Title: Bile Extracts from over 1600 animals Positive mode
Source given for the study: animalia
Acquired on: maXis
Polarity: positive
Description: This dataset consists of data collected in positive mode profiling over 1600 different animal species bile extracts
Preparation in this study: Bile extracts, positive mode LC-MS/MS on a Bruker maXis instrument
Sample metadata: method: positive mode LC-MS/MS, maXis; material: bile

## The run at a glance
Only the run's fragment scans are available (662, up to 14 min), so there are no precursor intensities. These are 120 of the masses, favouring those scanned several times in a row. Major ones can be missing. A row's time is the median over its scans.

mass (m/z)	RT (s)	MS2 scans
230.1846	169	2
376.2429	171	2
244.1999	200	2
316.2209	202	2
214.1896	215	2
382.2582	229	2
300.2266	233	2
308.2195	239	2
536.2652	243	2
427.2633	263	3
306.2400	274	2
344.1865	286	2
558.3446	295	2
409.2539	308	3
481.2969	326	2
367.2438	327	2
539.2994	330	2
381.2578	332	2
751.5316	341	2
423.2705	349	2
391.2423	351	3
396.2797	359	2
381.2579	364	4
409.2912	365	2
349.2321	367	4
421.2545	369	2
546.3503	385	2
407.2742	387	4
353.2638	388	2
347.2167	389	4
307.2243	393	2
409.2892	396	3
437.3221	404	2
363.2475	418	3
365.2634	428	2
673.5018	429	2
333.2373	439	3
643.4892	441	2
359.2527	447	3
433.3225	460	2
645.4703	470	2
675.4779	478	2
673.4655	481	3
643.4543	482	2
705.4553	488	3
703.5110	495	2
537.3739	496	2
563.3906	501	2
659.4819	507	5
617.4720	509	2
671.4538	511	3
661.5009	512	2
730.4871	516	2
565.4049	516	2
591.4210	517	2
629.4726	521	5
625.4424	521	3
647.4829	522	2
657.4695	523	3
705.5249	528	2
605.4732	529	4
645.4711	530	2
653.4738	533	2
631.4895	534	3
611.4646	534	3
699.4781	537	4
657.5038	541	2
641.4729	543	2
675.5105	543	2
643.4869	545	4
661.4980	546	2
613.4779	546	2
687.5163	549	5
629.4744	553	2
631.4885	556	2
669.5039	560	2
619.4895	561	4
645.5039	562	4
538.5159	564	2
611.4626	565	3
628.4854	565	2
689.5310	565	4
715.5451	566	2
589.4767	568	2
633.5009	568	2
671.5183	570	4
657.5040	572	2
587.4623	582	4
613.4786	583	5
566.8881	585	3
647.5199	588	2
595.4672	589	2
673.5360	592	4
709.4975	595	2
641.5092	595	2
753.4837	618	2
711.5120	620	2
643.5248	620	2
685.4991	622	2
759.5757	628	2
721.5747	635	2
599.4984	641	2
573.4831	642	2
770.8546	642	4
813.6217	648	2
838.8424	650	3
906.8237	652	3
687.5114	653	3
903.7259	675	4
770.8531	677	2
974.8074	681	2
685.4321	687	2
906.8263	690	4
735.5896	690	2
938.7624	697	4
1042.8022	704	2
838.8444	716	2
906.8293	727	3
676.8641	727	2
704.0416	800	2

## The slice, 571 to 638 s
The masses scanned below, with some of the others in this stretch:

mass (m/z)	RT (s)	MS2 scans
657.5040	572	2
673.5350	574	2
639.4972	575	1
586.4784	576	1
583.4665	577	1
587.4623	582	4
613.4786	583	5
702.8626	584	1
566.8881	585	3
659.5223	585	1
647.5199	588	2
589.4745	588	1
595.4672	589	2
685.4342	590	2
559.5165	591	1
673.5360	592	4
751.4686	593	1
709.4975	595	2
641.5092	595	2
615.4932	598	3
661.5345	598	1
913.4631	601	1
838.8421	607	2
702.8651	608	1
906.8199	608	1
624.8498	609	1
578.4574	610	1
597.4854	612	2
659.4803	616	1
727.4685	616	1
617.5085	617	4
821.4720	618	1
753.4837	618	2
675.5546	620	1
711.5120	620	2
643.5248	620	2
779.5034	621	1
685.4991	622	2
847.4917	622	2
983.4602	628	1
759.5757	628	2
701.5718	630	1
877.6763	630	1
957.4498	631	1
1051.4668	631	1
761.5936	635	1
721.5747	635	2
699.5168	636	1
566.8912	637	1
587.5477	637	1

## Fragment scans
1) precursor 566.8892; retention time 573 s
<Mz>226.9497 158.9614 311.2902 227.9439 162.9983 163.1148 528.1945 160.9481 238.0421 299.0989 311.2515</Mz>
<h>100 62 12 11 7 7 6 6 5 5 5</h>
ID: Reads as salt cluster ion.

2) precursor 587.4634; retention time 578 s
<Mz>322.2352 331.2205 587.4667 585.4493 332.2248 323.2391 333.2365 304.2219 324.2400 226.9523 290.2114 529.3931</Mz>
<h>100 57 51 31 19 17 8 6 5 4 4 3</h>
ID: Ion formula probably C35H64NaO5+. This scan alone may not settle the call. Much of the strong signal is not assigned to this ion.

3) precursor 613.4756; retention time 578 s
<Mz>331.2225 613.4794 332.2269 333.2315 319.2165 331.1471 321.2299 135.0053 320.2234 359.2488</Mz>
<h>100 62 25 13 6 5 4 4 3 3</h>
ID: Ion formula probably C37H66NaO5+. This scan alone may not settle the call.
Fragment ions:
  613.4794 C37H66NaO5+ (precursor)
  331.2225 C19H32NaO3+

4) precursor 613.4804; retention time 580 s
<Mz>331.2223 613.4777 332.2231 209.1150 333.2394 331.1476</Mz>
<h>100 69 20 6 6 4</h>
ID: Ion formula probably C37H66NaO5+. Another ion of the same compound would help confirm this.
Fragment ions:
  613.4777 C37H66NaO5+ (precursor)
  331.2223 C19H32NaO3+

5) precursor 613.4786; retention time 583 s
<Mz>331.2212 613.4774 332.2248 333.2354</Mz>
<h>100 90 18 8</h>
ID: Ion formula probably C37H66NaO5+. Another ion of the same compound would help confirm this.
Fragment ions:
  613.4774 C37H66NaO5+ (precursor)
  331.2212 C19H32NaO3+

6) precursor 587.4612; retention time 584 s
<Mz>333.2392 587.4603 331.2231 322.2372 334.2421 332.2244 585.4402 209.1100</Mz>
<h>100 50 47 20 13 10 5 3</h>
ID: Ion formula probably C35H64NaO5+. This scan alone may not settle the call.
Fragment ions:
  587.4603 C35H64NaO5+ (precursor)
  331.2231 C19H32NaO3+

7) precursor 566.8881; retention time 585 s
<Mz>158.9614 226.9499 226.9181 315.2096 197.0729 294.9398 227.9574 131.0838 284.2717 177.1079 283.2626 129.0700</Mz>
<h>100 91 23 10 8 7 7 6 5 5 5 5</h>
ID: Reads as salt cluster ion.

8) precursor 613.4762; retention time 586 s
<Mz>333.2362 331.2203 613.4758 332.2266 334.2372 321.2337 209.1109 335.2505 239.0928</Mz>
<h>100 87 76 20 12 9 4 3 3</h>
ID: Ion formula probably C37H66NaO5+. Another ion of the same compound would help confirm this.

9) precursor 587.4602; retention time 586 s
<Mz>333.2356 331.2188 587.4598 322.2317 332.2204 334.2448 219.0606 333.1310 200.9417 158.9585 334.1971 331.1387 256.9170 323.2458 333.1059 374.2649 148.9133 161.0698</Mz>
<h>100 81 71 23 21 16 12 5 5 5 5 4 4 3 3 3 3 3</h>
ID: The ion is C35H64NaO5+. This scan alone may not settle the call. Much of the strong signal is not assigned to this ion.

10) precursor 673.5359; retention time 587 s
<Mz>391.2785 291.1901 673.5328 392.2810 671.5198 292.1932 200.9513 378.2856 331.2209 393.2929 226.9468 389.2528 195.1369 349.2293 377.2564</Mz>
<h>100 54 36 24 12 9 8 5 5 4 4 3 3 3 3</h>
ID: Ion formula probably C40H74NaO6+.
Fragment ions:
  673.5328 C40H74NaO6+ (precursor)
  391.2785 C22H40NaO4+
  331.2209 C19H32NaO3+
  291.1901 C16H28NaO3+

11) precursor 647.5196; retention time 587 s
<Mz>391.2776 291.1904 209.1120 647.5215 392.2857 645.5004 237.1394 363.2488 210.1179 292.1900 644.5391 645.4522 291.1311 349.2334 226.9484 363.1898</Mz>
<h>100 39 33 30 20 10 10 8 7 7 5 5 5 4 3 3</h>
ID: Tentative formulas, best first: C35H71N2O8+ 0.11. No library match.

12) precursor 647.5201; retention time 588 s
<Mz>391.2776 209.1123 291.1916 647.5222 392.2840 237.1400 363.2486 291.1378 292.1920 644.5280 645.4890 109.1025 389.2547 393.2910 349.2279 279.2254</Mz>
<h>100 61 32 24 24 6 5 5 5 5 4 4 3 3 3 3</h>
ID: Ion formula probably C38H72NaO6+. Another ion of the same compound would help confirm this.
Fragment ions:
  647.5222 C38H72NaO6+ (precursor)
  391.2776 C22H40NaO4+
  363.2486 C20H36NaO4+
  291.1916 C16H28NaO3+
  109.1025 C8H13+

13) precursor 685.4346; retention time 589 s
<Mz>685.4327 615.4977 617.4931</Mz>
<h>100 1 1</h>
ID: The ion is C42H63NaO4P+. Another ion of the same compound would help confirm this.

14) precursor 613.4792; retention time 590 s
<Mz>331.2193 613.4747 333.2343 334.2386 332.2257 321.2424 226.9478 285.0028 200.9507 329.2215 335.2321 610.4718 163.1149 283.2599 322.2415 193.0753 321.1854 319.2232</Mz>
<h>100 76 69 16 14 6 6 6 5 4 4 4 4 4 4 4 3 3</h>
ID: Ion formula probably C37H66NaO5+. Another ion of the same compound would help confirm this. Much of the strong signal is not assigned to this ion.

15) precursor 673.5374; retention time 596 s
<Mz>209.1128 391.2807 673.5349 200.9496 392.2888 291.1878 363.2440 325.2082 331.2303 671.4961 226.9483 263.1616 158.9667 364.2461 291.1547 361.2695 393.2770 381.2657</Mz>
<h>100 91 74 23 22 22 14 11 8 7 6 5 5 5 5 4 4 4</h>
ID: Ion formula probably C40H74NaO6+. This scan alone may not settle the call.
Fragment ions:
  673.5349 C40H74NaO6+ (precursor)
  381.2657 C22H37O5+
  361.2695 C21H38NaO3+
  291.1547 C15H24NaO4+
  209.1128 C10H18NaO3+

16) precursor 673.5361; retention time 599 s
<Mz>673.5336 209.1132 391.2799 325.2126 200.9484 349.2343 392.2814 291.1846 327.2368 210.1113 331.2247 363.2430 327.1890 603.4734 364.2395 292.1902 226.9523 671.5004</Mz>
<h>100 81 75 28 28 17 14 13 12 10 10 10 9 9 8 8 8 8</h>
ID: Ion formula probably C40H74NaO6+. This scan alone may not settle the call.
Fragment ions:
  673.5336 C40H74NaO6+ (precursor)
  209.1132 C10H18NaO3+

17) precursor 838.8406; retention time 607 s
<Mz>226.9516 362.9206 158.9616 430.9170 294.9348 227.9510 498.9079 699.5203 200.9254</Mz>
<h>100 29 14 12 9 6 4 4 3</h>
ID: Reads as salt cluster ion.

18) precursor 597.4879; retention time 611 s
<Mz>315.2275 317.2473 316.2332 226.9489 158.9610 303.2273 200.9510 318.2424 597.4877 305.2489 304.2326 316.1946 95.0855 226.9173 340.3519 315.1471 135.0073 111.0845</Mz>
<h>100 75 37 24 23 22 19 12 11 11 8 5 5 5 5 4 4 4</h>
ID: C37H66NaO4+; most likely C37H66O4 as [M+Na]+. No structure assigned.
Fragment ions:
  597.4877 C37H66NaO4+ (precursor)
  315.2275 C19H32NaO2+
  305.2489 C20H33O2+
  303.2273 C18H32NaO2+
  95.0855 C7H11+
Possible structures for C37H66O4 [M+Na]+ (probability):
  23% 8-[(Z)-octadec-9-enoyl]oxynonadeca-9,12-dienoic acid, CCCCCCC=CCC=CC(CCCCCCC(=O)O)OC(=O)CCCCCCCC=CCCCCCCCC
  3% 8-[(9Z,12Z)-nonadeca-9,12-dienoyl]oxyoctadec-9-enoic acid, CCCCCCC=CCC=CCCCCCCCC(=O)OC(C=CCCCCCCCC)CCCCCCC(=O)O
  74% none of these

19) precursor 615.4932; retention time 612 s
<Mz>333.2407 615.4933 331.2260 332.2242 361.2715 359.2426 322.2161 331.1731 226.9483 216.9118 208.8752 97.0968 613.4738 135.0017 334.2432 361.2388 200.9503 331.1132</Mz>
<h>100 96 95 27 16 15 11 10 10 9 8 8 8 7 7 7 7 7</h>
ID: Ion formula probably C37H68NaO5+. Another ion of the same compound would help confirm this.

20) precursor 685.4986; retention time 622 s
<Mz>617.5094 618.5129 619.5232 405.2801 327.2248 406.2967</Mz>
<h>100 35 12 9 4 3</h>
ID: Reads as siloxane background ion. This scan alone may not settle the call.

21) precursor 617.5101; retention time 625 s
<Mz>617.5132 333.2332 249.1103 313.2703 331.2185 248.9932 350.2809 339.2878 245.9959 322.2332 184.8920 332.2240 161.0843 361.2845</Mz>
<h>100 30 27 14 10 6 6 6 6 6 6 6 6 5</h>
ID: Ion formula probably C37H70NaO5+. Another ion of the same compound would help confirm this.

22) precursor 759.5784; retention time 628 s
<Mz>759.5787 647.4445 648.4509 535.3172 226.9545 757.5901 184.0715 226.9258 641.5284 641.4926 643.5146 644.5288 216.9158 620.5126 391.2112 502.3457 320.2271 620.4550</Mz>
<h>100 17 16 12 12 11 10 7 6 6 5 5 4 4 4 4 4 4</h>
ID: Ion formula probably C42H81NO8P+. The selected precursor is its M+1 isotope peak.

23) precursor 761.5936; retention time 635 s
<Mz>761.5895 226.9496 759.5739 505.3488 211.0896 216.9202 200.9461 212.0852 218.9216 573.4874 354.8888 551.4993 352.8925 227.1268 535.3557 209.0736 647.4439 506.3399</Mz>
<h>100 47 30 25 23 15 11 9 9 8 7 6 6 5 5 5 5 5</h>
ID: Ion formula probably C42H83NO8P+. The selected precursor is its M+1 isotope peak.

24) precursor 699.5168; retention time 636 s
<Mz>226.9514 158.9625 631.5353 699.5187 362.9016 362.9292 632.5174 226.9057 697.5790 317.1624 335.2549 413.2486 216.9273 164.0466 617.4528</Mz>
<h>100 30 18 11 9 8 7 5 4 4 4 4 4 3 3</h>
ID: Reads as inorganic or metal-containing ion.

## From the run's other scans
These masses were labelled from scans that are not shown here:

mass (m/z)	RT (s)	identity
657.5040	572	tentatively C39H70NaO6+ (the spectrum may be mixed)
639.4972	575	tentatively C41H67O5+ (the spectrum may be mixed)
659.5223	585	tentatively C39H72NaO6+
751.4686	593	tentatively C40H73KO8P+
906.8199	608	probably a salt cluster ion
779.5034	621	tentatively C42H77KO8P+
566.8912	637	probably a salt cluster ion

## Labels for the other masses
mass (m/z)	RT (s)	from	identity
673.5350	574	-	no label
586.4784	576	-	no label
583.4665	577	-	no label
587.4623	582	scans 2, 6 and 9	tentatively C35H64NaO5+ (the spectrum may be mixed)
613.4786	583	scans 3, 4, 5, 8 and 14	tentatively C37H66NaO5+
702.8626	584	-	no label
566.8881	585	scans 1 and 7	probably a salt cluster ion
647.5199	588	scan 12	tentatively C38H72NaO6+
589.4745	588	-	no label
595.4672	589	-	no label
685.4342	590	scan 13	probably C42H63NaO4P+
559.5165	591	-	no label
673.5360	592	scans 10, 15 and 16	tentatively C40H74NaO6+
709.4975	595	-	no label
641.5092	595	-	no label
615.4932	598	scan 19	tentatively C37H68NaO5+
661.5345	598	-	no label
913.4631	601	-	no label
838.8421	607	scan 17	probably a salt cluster ion
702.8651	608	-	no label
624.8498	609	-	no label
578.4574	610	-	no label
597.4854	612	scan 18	probably C37H66O4 [M+Na]+
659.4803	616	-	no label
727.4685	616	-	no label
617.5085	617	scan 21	tentatively C37H70NaO5+
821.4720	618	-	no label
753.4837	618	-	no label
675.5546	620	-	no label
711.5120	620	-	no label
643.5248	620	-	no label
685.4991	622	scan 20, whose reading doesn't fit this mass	no label
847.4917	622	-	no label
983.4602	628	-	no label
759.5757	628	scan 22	perhaps an isotope peak of C42H81NO8P+
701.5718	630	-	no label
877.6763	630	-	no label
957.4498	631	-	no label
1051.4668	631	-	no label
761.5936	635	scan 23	perhaps an isotope peak of C42H83NO8P+
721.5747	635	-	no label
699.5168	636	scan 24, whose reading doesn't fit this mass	no label
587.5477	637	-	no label